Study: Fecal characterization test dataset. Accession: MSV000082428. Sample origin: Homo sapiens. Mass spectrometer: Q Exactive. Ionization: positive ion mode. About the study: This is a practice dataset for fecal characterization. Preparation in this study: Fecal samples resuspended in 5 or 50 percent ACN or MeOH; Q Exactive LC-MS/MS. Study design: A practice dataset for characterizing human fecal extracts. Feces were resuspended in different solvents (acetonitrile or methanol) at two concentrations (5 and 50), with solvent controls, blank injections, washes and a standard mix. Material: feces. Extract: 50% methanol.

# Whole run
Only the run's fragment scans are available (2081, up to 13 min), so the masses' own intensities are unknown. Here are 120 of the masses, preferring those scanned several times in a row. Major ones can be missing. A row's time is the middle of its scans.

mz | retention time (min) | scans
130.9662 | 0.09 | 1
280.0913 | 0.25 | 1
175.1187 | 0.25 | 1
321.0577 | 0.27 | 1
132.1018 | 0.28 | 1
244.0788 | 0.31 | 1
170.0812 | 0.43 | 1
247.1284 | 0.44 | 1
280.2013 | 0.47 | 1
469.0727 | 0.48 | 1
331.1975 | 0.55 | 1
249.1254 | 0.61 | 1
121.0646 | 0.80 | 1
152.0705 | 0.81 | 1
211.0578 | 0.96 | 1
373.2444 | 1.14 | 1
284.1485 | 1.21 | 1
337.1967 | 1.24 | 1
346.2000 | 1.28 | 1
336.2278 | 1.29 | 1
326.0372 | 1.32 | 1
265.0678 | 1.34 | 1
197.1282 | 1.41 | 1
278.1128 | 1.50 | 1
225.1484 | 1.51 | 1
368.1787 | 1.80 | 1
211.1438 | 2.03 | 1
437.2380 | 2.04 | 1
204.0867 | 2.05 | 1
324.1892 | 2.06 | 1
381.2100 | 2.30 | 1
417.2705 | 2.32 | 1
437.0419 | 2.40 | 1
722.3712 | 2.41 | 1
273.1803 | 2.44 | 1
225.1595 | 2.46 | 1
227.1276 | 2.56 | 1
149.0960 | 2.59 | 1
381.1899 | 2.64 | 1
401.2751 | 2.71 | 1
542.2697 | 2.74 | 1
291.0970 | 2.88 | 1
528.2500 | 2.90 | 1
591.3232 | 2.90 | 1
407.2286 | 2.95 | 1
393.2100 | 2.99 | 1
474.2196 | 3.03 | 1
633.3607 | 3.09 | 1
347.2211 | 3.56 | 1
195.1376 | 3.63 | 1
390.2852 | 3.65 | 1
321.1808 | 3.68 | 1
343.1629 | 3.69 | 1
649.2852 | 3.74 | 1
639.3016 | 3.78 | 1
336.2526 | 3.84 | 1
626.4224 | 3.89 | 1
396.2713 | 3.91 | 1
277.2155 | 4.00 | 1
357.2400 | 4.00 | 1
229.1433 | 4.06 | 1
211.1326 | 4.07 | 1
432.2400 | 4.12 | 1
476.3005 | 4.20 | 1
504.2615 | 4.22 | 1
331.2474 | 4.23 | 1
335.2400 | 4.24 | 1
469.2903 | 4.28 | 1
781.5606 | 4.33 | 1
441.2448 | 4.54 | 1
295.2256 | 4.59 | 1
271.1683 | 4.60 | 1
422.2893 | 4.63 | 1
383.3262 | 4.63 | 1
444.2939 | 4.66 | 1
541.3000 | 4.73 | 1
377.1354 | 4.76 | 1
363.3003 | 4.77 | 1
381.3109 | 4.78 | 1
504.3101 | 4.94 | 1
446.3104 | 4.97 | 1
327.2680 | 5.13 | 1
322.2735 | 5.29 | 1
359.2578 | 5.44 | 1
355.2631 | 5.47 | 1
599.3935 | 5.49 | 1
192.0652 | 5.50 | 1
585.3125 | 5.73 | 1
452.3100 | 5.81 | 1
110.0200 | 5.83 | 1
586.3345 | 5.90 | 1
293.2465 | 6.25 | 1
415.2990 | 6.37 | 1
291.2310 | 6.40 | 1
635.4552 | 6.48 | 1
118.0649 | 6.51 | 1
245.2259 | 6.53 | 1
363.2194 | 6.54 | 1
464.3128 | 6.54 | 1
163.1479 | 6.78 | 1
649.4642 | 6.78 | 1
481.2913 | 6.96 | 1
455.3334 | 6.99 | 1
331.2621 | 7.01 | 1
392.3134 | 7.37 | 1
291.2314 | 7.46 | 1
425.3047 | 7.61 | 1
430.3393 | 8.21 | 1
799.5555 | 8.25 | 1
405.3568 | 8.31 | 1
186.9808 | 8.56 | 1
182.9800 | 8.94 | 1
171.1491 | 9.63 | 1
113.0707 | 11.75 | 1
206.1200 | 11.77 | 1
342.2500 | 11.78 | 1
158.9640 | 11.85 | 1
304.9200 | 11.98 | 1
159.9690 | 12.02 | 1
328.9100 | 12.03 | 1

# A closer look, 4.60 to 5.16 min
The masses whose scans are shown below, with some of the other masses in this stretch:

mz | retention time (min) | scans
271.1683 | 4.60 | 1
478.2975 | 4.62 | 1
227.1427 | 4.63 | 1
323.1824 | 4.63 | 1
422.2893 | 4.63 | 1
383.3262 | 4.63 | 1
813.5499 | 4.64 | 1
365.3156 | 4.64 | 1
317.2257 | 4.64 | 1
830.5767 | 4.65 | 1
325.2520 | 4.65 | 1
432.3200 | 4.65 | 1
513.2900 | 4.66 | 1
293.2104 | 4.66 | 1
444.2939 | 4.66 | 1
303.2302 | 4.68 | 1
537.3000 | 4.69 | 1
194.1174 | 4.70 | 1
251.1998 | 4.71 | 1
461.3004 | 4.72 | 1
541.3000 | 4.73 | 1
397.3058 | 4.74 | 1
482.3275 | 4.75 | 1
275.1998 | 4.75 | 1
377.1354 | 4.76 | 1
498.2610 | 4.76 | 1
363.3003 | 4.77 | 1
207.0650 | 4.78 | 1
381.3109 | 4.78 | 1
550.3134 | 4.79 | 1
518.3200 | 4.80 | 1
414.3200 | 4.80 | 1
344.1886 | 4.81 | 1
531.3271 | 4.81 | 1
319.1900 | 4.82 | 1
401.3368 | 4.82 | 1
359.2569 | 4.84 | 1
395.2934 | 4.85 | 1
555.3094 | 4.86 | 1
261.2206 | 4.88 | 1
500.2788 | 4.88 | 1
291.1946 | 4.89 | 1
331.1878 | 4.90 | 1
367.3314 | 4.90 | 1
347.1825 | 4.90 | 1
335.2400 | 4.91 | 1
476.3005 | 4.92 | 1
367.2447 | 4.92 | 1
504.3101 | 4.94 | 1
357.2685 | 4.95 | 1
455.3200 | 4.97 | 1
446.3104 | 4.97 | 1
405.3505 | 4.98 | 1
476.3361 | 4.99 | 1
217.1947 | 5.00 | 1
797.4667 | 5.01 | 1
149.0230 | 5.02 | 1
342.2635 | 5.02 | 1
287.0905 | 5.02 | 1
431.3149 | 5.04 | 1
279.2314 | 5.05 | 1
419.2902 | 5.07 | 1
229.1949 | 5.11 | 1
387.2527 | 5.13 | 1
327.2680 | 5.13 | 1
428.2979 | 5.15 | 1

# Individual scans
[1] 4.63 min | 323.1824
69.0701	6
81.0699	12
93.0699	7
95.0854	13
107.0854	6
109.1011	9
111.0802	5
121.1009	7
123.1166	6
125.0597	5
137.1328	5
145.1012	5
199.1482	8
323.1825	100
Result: Best ion formula, uncertain: C16H28NaO5+. This ion alone may not settle the call. (p = 0.70).
Fragment ions:
- 69.0701 = C5H9+
- 81.0699 = C6H9+
- 93.0699 = C7H9+
- 95.0854 = C7H11+
- 107.0854 = C8H11+
- 109.1011 = C8H13+
- 111.0802 = C7H11O+
- 121.1009 = C9H13+
- 123.1166 = C9H15+
- 125.0597 = C7H9O2+
- 137.1328 = C10H17+
- 145.1012 = C11H13+
- 199.1482 = C15H19+
- 323.1825 = C16H28NaO5+ (precursor)

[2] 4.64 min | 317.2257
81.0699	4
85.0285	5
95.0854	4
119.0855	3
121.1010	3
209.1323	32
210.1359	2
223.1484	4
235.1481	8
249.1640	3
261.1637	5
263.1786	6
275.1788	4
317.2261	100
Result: Best ion formula, uncertain: C24H29+. (p = 0.52).
Fragment ions:
- 81.0699 = C6H9+
- 95.0854 = C7H11+
- 119.0855 = C9H11+
- 121.1010 = C9H13+
- 209.1323 = C16H17+
- 223.1484 = C17H19+
- 235.1481 = C18H19+
- 249.1640 = C19H21+
- 261.1637 = C20H21+
- 263.1786 = C20H23+
- 275.1788 = C21H23+
- 317.2261 = C24H29+ (precursor)

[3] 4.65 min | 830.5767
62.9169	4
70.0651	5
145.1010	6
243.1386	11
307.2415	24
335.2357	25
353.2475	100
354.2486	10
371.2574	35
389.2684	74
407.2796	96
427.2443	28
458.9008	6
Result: Tentatively 3-Dehydrocholic acid, CC(CCC(=O)O)C1CCC2C3C(O)CC4CC(=O)CCC4(C)C3CC(O)C12C or a related isomer (C24H38O5, [2M+NH4]+). This ion alone may not settle the call. (p = 0.67).
Fragment ions:
- 70.0651 = C4H8N+
- 145.1010 = C11H13+
- 243.1386 = C16H19O2+
- 307.2415 = C23H31+
- 335.2357 = C24H31O+
- 353.2475 = C24H33O2+
- 371.2574 = C24H35O3+
- 389.2684 = C24H37O4+
- 407.2796 = C24H39O5+

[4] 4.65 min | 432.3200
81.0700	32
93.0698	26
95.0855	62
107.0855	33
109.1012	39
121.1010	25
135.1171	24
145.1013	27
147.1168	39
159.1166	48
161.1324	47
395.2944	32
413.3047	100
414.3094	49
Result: Low-mass fragments fit 161.1324 C12H17+, 159.1166 C12H15+, 147.1168 C11H15+, 145.1013 C11H13+, 135.1171 C10H15+, 121.1010 C9H13+, 109.1012 C8H13+, 107.0855 C8H11+, 95.0855 C7H11+, 93.0698 C7H9+, 81.0700 C6H9+.

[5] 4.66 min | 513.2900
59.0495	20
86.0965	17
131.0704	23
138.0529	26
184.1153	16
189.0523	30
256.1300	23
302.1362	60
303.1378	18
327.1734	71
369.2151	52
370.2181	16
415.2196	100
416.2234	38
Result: Low-mass fragments fit 131.0704 C6H11O3+, 86.0965 C5H12N+, 59.0495 C3H7O+. Commonly read as 86.0965 (leucine or isoleucine immonium), though other structures fit.

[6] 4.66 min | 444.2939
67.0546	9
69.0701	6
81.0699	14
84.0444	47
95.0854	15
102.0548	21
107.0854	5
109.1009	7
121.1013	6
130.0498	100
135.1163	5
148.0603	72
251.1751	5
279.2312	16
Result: Tentatively 2-(17-carboxyheptadecanoylamino)pentanedioic acid, O=C(O)CCCCCCCCCCCCCCCCC(=O)NC(CCC(=O)O)C(=O)O or a related isomer (C23H41NO7, [M+H]+). (p = 0.52). Class: Carboxylic acids and derivatives.
Chance of each structure for C23H41NO7 [M+H]+:
- 2-(17-carboxyheptadecanoylamino)pentanedioic acid, O=C(O)CCCCCCCCCCCCCCCCC(=O)NC(CCC(=O)O)C(=O)O 17%
- O=C(O)CCC(NC(=O)CCCCCCCC1OC1CCCCCCCCO)C(=O)O (in silico) 5%
- CCCCCCC(O)CC1OC1CCCCCCCC(=O)NC(CCC(=O)O)C(=O)O (in silico) 4%
- something else 74%
Fragment ions:
- 67.0546 = C5H7+
- 69.0701 = C5H9+
- 81.0699 = C6H9+
- 84.0444 = C4H6NO+
- 95.0854 = C7H11+
- 102.0548 = C4H8NO2+
- 107.0854 = C8H11+
- 109.1009 = C8H13+
- 121.1013 = C9H13+
- 130.0498 = C5H8NO3+
- 135.1163 = C10H15+
- 148.0603 = C5H10NO4+
- 279.2312 = C18H31O2+

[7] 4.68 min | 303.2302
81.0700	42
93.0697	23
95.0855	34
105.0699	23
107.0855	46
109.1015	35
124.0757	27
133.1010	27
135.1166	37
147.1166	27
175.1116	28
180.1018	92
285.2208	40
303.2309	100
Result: The ion is C20H31O2+. (p = 1.00).
Fragment ions:
- 81.0700 = C6H9+
- 93.0697 = C7H9+
- 95.0855 = C7H11+
- 105.0699 = C8H9+
- 107.0855 = C8H11+
- 109.1015 = C8H13+
- 133.1010 = C10H13+
- 135.1166 = C10H15+
- 147.1166 = C11H15+
- 175.1116 = C12H15O+
- 285.2208 = C20H29O+
- 303.2309 = C20H31O2+ (precursor)

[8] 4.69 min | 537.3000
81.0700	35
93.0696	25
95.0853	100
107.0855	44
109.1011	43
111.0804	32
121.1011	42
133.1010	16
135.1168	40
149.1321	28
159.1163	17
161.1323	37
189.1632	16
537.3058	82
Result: Low-mass fragments fit 161.1323 C12H17+, 159.1163 C12H15+, 149.1321 C11H17+, 135.1168 C10H15+, 133.1010 C10H13+, 121.1011 C9H13+, 111.0804 C7H11O+, 109.1011 C8H13+, 107.0855 C8H11+, 95.0853 C7H11+, 93.0696 C7H9+, 81.0700 C6H9+.

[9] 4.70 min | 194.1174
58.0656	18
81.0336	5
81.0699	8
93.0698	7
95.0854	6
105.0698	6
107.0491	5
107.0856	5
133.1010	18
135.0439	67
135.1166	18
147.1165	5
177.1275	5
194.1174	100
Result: The ion is C11H16NO2+. (p = 1.00).
Fragment ions:
- 58.0656 = C3H8N+
- 81.0336 = C5H5O+
- 81.0699 = C6H9+
- 93.0698 = C7H9+
- 95.0854 = C7H11+
- 105.0698 = C8H9+
- 107.0491 = C7H7O+
- 107.0856 = C8H11+
- 133.1010 = C10H13+
- 135.0439 = C8H7O2+
- 135.1166 = C10H15+
- 194.1174 = C11H16NO2+ (precursor)

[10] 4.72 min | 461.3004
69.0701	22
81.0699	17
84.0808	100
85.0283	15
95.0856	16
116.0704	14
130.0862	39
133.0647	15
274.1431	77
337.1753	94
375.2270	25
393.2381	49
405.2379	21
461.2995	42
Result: Likely formula C26H40N2O5 ([M+H]+, ion C26H41N2O5+). (p = 0.86).
Fragment ions:
- 69.0701 = C5H9+
- 81.0699 = C6H9+
- 84.0808 = C5H10N+
- 85.0283 = C4H5O2+
- 95.0856 = C7H11+
- 116.0704 = C5H10NO2+
- 130.0862 = C6H12NO2+
- 133.0647 = C9H9O+
- 274.1431 = C16H20NO3+
- 337.1753 = C17H25N2O5+
- 375.2270 = C21H31N2O4+
- 393.2381 = C21H33N2O5+
- 405.2379 = C22H33N2O5+
- 461.2995 = C26H41N2O5+ (precursor)

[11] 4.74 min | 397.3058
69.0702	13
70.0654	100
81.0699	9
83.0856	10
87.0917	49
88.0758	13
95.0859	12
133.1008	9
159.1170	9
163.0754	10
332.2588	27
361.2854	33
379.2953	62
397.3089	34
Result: Best ion formula, uncertain: C22H41N2O4+. (p = 0.73).
Fragment ions:
- 69.0702 = C5H9+
- 70.0654 = C4H8N+
- 81.0699 = C6H9+
- 83.0856 = C6H11+
- 87.0917 = C4H11N2+
- 88.0758 = C4H10NO+
- 95.0859 = C7H11+
- 133.1008 = C10H13+
- 159.1170 = C12H15+
- 163.0754 = C10H11O2+
- 332.2588 = C21H34NO2+
- 361.2854 = C22H37N2O2+
- 379.2953 = C22H39N2O3+
- 397.3089 = C22H41N2O4+ (precursor)

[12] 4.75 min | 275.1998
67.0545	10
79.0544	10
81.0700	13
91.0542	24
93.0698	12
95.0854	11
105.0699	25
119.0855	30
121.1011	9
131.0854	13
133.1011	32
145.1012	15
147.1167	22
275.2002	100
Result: The ion is C18H27O2+. (p = 1.00).
Fragment ions:
- 67.0545 = C5H7+
- 79.0544 = C6H7+
- 81.0700 = C6H9+
- 91.0542 = C7H7+
- 93.0698 = C7H9+
- 95.0854 = C7H11+
- 105.0699 = C8H9+
- 119.0855 = C9H11+
- 121.1011 = C9H13+
- 131.0854 = C10H11+
- 133.1011 = C10H13+
- 145.1012 = C11H13+
- 147.1167 = C11H15+
- 275.2002 = C18H27O2+ (precursor)

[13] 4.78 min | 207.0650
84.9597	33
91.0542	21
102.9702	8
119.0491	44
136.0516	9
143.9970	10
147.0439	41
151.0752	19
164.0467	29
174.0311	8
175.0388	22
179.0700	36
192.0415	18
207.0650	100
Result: The ion is C11H11O4+. (p = 1.00).
Fragment ions:
- 91.0542 = C7H7+
- 119.0491 = C8H7O+
- 136.0516 = C8H8O2+•
- 147.0439 = C9H7O2+
- 151.0752 = C9H11O2+
- 164.0467 = C9H8O3+•
- 174.0311 = C10H6O3+•
- 175.0388 = C10H7O3+
- 179.0700 = C10H11O3+
- 192.0415 = C10H8O4+•
- 207.0650 = C11H11O4+ (precursor)

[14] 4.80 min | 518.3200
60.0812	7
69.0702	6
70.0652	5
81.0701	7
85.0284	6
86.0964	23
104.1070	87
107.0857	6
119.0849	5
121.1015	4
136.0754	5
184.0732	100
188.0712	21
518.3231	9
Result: Likely formula C26H48NO7P ([M+H]+, ion C26H49NO7P+). (p = 0.86). Class: Glycerophospholipids.
Fragment ions:
- 60.0812 = C3H10N+
- 69.0702 = C5H9+
- 70.0652 = C4H8N+
- 81.0701 = C6H9+
- 85.0284 = C4H5O2+
- 86.0964 = C5H12N+
- 104.1070 = C5H14NO+
- 107.0857 = C8H11+
- 119.0849 = C9H11+
- 121.1015 = C9H13+
- 136.0754 = C8H10NO+
- 184.0732 = C5H15NO4P+
- 188.0712 = C11H10NO2+
- 518.3231 = C26H49NO7P+ (precursor)

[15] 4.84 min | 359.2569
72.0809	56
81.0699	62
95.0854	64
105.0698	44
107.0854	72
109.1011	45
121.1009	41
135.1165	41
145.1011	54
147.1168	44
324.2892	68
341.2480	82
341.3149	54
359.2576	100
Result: The ion is C23H35O3+. (p = 0.96).
Fragment ions:
- 81.0699 = C6H9+
- 95.0854 = C7H11+
- 105.0698 = C8H9+
- 107.0854 = C8H11+
- 109.1011 = C8H13+
- 121.1009 = C9H13+
- 135.1165 = C10H15+
- 145.1011 = C11H13+
- 147.1168 = C11H15+
- 341.2480 = C23H33O2+
- 359.2576 = C23H35O3+ (precursor)

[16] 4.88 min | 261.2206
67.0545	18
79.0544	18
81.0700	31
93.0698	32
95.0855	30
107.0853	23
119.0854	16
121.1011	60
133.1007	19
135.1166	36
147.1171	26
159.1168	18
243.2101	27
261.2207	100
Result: The ion is C18H29O+. (p = 1.00).
Fragment ions:
- 67.0545 = C5H7+
- 79.0544 = C6H7+
- 81.0700 = C6H9+
- 93.0698 = C7H9+
- 95.0855 = C7H11+
- 107.0853 = C8H11+
- 119.0854 = C9H11+
- 121.1011 = C9H13+
- 133.1007 = C10H13+
- 135.1166 = C10H15+
- 147.1171 = C11H15+
- 159.1168 = C12H15+
- 243.2101 = C18H27+
- 261.2207 = C18H29O+ (precursor)

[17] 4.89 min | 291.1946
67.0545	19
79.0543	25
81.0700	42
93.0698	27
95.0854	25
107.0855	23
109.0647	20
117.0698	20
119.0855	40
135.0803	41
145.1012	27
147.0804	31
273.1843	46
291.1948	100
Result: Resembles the [M+H-H2O]+ spectrum of FA 18:3;O2 (m/z 293.2111); the precursor differs by -H2. That gives C18H27O3+. The formula is firmer than the structure.
Fragment ions:
- 67.0545 = C5H7+
- 79.0543 = C6H7+
- 81.0700 = C6H9+
- 93.0698 = C7H9+
- 95.0854 = C7H11+
- 107.0855 = C8H11+
- 109.0647 = C7H9O+
- 117.0698 = C9H9+
- 119.0855 = C9H11+
- 135.0803 = C9H11O+
- 145.1012 = C11H13+
- 147.0804 = C10H11O+
- 273.1843 = C18H25O2+
- 291.1948 = C18H27O3+ (precursor)

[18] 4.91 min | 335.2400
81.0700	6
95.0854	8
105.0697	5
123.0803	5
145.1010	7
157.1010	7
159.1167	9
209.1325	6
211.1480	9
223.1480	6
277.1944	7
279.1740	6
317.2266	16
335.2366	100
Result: Low-mass fragments fit 159.1167 C12H15+, 145.1010 C11H13+, 123.0803 C8H11O+, 105.0697 C8H9+, 95.0854 C7H11+, 81.0700 C6H9+.

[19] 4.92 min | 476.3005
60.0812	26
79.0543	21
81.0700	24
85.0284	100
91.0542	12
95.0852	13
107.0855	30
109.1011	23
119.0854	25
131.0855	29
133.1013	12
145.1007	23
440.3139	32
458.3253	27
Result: A weak lead: CAR 20:6;O2, C27H41NO6, [M+H]+. (p = 0.67).
Fragment ions:
- 60.0812 = C3H10N+
- 79.0543 = C6H7+
- 81.0700 = C6H9+
- 85.0284 = C4H5O2+
- 91.0542 = C7H7+
- 95.0852 = C7H11+
- 107.0855 = C8H11+
- 109.1011 = C8H13+
- 119.0854 = C9H11+
- 131.0855 = C10H11+
- 133.1013 = C10H13+
- 145.1007 = C11H13+

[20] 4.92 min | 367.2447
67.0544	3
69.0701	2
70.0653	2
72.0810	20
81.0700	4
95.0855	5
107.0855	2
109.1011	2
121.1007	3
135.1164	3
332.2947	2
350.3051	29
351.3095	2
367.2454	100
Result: Best ion formula, uncertain: C19H36NaO5+. A better scan would help confirm this.

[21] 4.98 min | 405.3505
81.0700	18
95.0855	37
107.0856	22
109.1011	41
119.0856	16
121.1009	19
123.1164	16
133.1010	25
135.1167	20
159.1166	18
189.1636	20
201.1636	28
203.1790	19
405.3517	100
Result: The ion is C30H45+. (p = 0.98).
Fragment ions:
- 81.0700 = C6H9+
- 95.0855 = C7H11+
- 107.0856 = C8H11+
- 109.1011 = C8H13+
- 119.0856 = C9H11+
- 121.1009 = C9H13+
- 123.1164 = C9H15+
- 133.1010 = C10H13+
- 135.1167 = C10H15+
- 159.1166 = C12H15+
- 189.1636 = C14H21+
- 201.1636 = C15H21+
- 203.1790 = C15H23+
- 405.3517 = C30H45+ (precursor)

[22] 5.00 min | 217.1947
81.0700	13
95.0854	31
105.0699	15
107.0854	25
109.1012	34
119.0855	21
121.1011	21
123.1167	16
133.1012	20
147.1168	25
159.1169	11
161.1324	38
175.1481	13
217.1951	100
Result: The ion is C16H25+. (p = 1.00).
Fragment ions:
- 81.0700 = C6H9+
- 95.0854 = C7H11+
- 105.0699 = C8H9+
- 107.0854 = C8H11+
- 109.1012 = C8H13+
- 119.0855 = C9H11+
- 121.1011 = C9H13+
- 123.1167 = C9H15+
- 133.1012 = C10H13+
- 147.1168 = C11H15+
- 159.1169 = C12H15+
- 161.1324 = C12H17+
- 175.1481 = C13H19+
- 217.1951 = C16H25+ (precursor)

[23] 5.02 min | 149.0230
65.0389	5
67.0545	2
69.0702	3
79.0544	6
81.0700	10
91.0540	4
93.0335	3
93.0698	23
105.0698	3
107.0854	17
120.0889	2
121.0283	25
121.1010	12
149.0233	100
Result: The ion is C8H5O3+.

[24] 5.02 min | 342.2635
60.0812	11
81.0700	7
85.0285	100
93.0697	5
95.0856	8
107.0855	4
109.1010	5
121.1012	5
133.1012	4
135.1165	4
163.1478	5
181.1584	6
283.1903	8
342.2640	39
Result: Fragments are those of a acylcarnitine. Mass fits CAR 12:1, C19H35NO4, as [M+H]+. The chain is known only by its carbons and double bonds.
Fragment ions:
- 60.0812 = C3H10N+
- 81.0700 = C6H9+
- 85.0285 = C4H5O2+
- 93.0697 = C7H9+
- 95.0856 = C7H11+
- 107.0855 = C8H11+
- 109.1010 = C8H13+
- 121.1012 = C9H13+
- 133.1012 = C10H13+
- 135.1165 = C10H15+
- 163.1478 = C12H19+
- 181.1584 = C12H21O+
- 283.1903 = C16H27O4+
- 342.2640 = C19H36NO4+ (precursor)

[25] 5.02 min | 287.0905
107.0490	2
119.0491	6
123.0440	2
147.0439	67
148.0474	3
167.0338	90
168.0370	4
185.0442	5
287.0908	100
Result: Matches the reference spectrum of Sakuranetin. Formula C16H14O5, ion [M+H]+, structure c1c(OC)cc(O)c2c1OC(c1ccc(O)cc1)CC2=O. Compound class: Phenylpropanoids and polyketides / Flavonoids.
Fragment ions:
- 107.0490 = C7H7O+
- 119.0491 = C8H7O+
- 123.0440 = C7H7O2+
- 147.0439 = C9H7O2+
- 167.0338 = C8H7O4+
- 287.0908 = C16H15O5+ (precursor)

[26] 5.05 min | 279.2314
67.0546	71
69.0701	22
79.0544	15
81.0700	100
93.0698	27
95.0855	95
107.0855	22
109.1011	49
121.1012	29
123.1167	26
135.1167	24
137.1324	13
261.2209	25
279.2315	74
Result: The ion is C18H31O2+. (p = 1.00). Class: Fatty Acyls.
Fragment ions:
- 67.0546 = C5H7+
- 69.0701 = C5H9+
- 79.0544 = C6H7+
- 81.0700 = C6H9+
- 93.0698 = C7H9+
- 95.0855 = C7H11+
- 107.0855 = C8H11+
- 109.1011 = C8H13+
- 121.1012 = C9H13+
- 123.1167 = C9H15+
- 135.1167 = C10H15+
- 137.1324 = C10H17+
- 261.2209 = C18H29O+
- 279.2315 = C18H31O2+ (precursor)

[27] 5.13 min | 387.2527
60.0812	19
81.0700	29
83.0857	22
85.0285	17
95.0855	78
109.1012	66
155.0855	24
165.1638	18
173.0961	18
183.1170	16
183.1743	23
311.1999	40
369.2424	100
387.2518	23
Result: The ion is C24H35O4+. (p = 1.00).
Fragment ions:
- 81.0700 = C6H9+
- 83.0857 = C6H11+
- 85.0285 = C4H5O2+
- 95.0855 = C7H11+
- 109.1012 = C8H13+
- 155.0855 = C12H11+
- 165.1638 = C12H21+
- 173.0961 = C12H13O+
- 183.1170 = C14H15+
- 183.1743 = C12H23O+
- 311.1999 = C21H27O2+
- 369.2424 = C24H33O3+
- 387.2518 = C24H35O4+ (precursor)

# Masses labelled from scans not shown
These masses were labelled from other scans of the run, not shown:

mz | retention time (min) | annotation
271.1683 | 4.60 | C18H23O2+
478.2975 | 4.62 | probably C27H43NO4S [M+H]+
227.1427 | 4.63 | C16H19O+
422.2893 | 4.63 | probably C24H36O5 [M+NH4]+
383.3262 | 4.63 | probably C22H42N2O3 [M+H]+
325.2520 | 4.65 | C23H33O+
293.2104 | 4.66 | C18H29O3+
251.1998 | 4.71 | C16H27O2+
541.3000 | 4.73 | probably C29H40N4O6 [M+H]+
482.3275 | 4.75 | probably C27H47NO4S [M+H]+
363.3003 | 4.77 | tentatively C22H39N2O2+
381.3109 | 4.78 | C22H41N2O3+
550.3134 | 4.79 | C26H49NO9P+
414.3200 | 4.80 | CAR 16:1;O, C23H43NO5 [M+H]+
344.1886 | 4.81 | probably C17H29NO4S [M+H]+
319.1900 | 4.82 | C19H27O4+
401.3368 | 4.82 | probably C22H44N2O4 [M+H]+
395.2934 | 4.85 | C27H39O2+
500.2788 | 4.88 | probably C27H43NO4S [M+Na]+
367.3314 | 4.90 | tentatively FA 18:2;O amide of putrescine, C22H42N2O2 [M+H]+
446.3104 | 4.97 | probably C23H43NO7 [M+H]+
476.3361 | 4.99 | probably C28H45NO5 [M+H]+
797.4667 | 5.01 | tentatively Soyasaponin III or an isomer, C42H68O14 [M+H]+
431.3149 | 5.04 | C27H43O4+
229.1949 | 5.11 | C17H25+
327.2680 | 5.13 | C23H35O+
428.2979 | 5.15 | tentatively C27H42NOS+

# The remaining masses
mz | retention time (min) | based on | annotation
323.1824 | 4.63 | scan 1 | tentatively C16H28NaO5+
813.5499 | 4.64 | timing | probably [2M+H]+ of the molecule that gives 830.5767 (tentatively 3-Dehydrocholic acid or an isomer)
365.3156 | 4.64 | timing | probably [M+H-H2O]+ of the molecule that gives 383.3262 (C22H42N2O3)
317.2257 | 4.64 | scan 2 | tentatively C24H29+
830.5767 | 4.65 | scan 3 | tentatively 3-Dehydrocholic acid or an isomer, C24H38O5 [2M+NH4]+
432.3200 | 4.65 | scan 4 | unlabelled
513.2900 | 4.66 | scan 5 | unlabelled
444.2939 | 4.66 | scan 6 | tentatively 2-(17-carboxyheptadecanoylamino)pentanedioic acid or an isomer, C23H41NO7 [M+H]+
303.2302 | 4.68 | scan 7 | C20H31O2+
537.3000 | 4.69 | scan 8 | unlabelled
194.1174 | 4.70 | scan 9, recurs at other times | C11H16NO2+ (perhaps background, or a peak's tail)
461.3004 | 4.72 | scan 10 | probably C26H40N2O5 [M+H]+
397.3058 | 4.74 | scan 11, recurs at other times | tentatively C22H41N2O4+ (perhaps background, or a peak's tail)
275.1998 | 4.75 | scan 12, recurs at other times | C18H27O2+ (perhaps background, or a peak's tail)
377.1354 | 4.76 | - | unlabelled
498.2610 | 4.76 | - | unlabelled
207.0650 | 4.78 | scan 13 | C11H11O4+
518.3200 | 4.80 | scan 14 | probably C26H48NO7P [M+H]+
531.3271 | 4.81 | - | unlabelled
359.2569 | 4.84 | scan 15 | C23H35O3+
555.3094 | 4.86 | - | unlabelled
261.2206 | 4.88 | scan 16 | C18H29O+
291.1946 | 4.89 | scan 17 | C18H27O3+
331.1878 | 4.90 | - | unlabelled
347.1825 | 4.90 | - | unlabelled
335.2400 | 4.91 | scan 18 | unlabelled
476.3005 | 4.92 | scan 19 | tentatively CAR 20:6;O2, C27H41NO6 [M+H]+
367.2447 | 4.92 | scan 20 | tentatively C19H36NaO5+
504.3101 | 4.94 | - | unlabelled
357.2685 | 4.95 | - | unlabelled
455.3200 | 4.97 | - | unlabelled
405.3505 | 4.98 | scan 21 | C30H45+
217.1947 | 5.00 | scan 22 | C16H25+
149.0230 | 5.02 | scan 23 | probably C8H5O3+
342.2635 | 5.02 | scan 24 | CAR 12:1, C19H35NO4 [M+H]+
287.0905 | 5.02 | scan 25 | putatively Sakuranetin, C16H14O5 [M+H]+
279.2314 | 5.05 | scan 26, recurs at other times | C18H31O2+ (perhaps background, or a peak's tail)
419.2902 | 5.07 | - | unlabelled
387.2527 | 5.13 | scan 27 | C24H35O4+

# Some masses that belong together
- At 4.63 min, 2 masses probably come from one molecule, C22H42N2O3: 383.3262 [M+H]+ and 365.3156 [M+H-H2O]+.
- At 4.65 min, 2 masses probably come from one molecule, tentatively 3-Dehydrocholic acid or an isomer (C24H38O5): 830.5767 [2M+NH4]+ and 813.5499 [2M+H]+.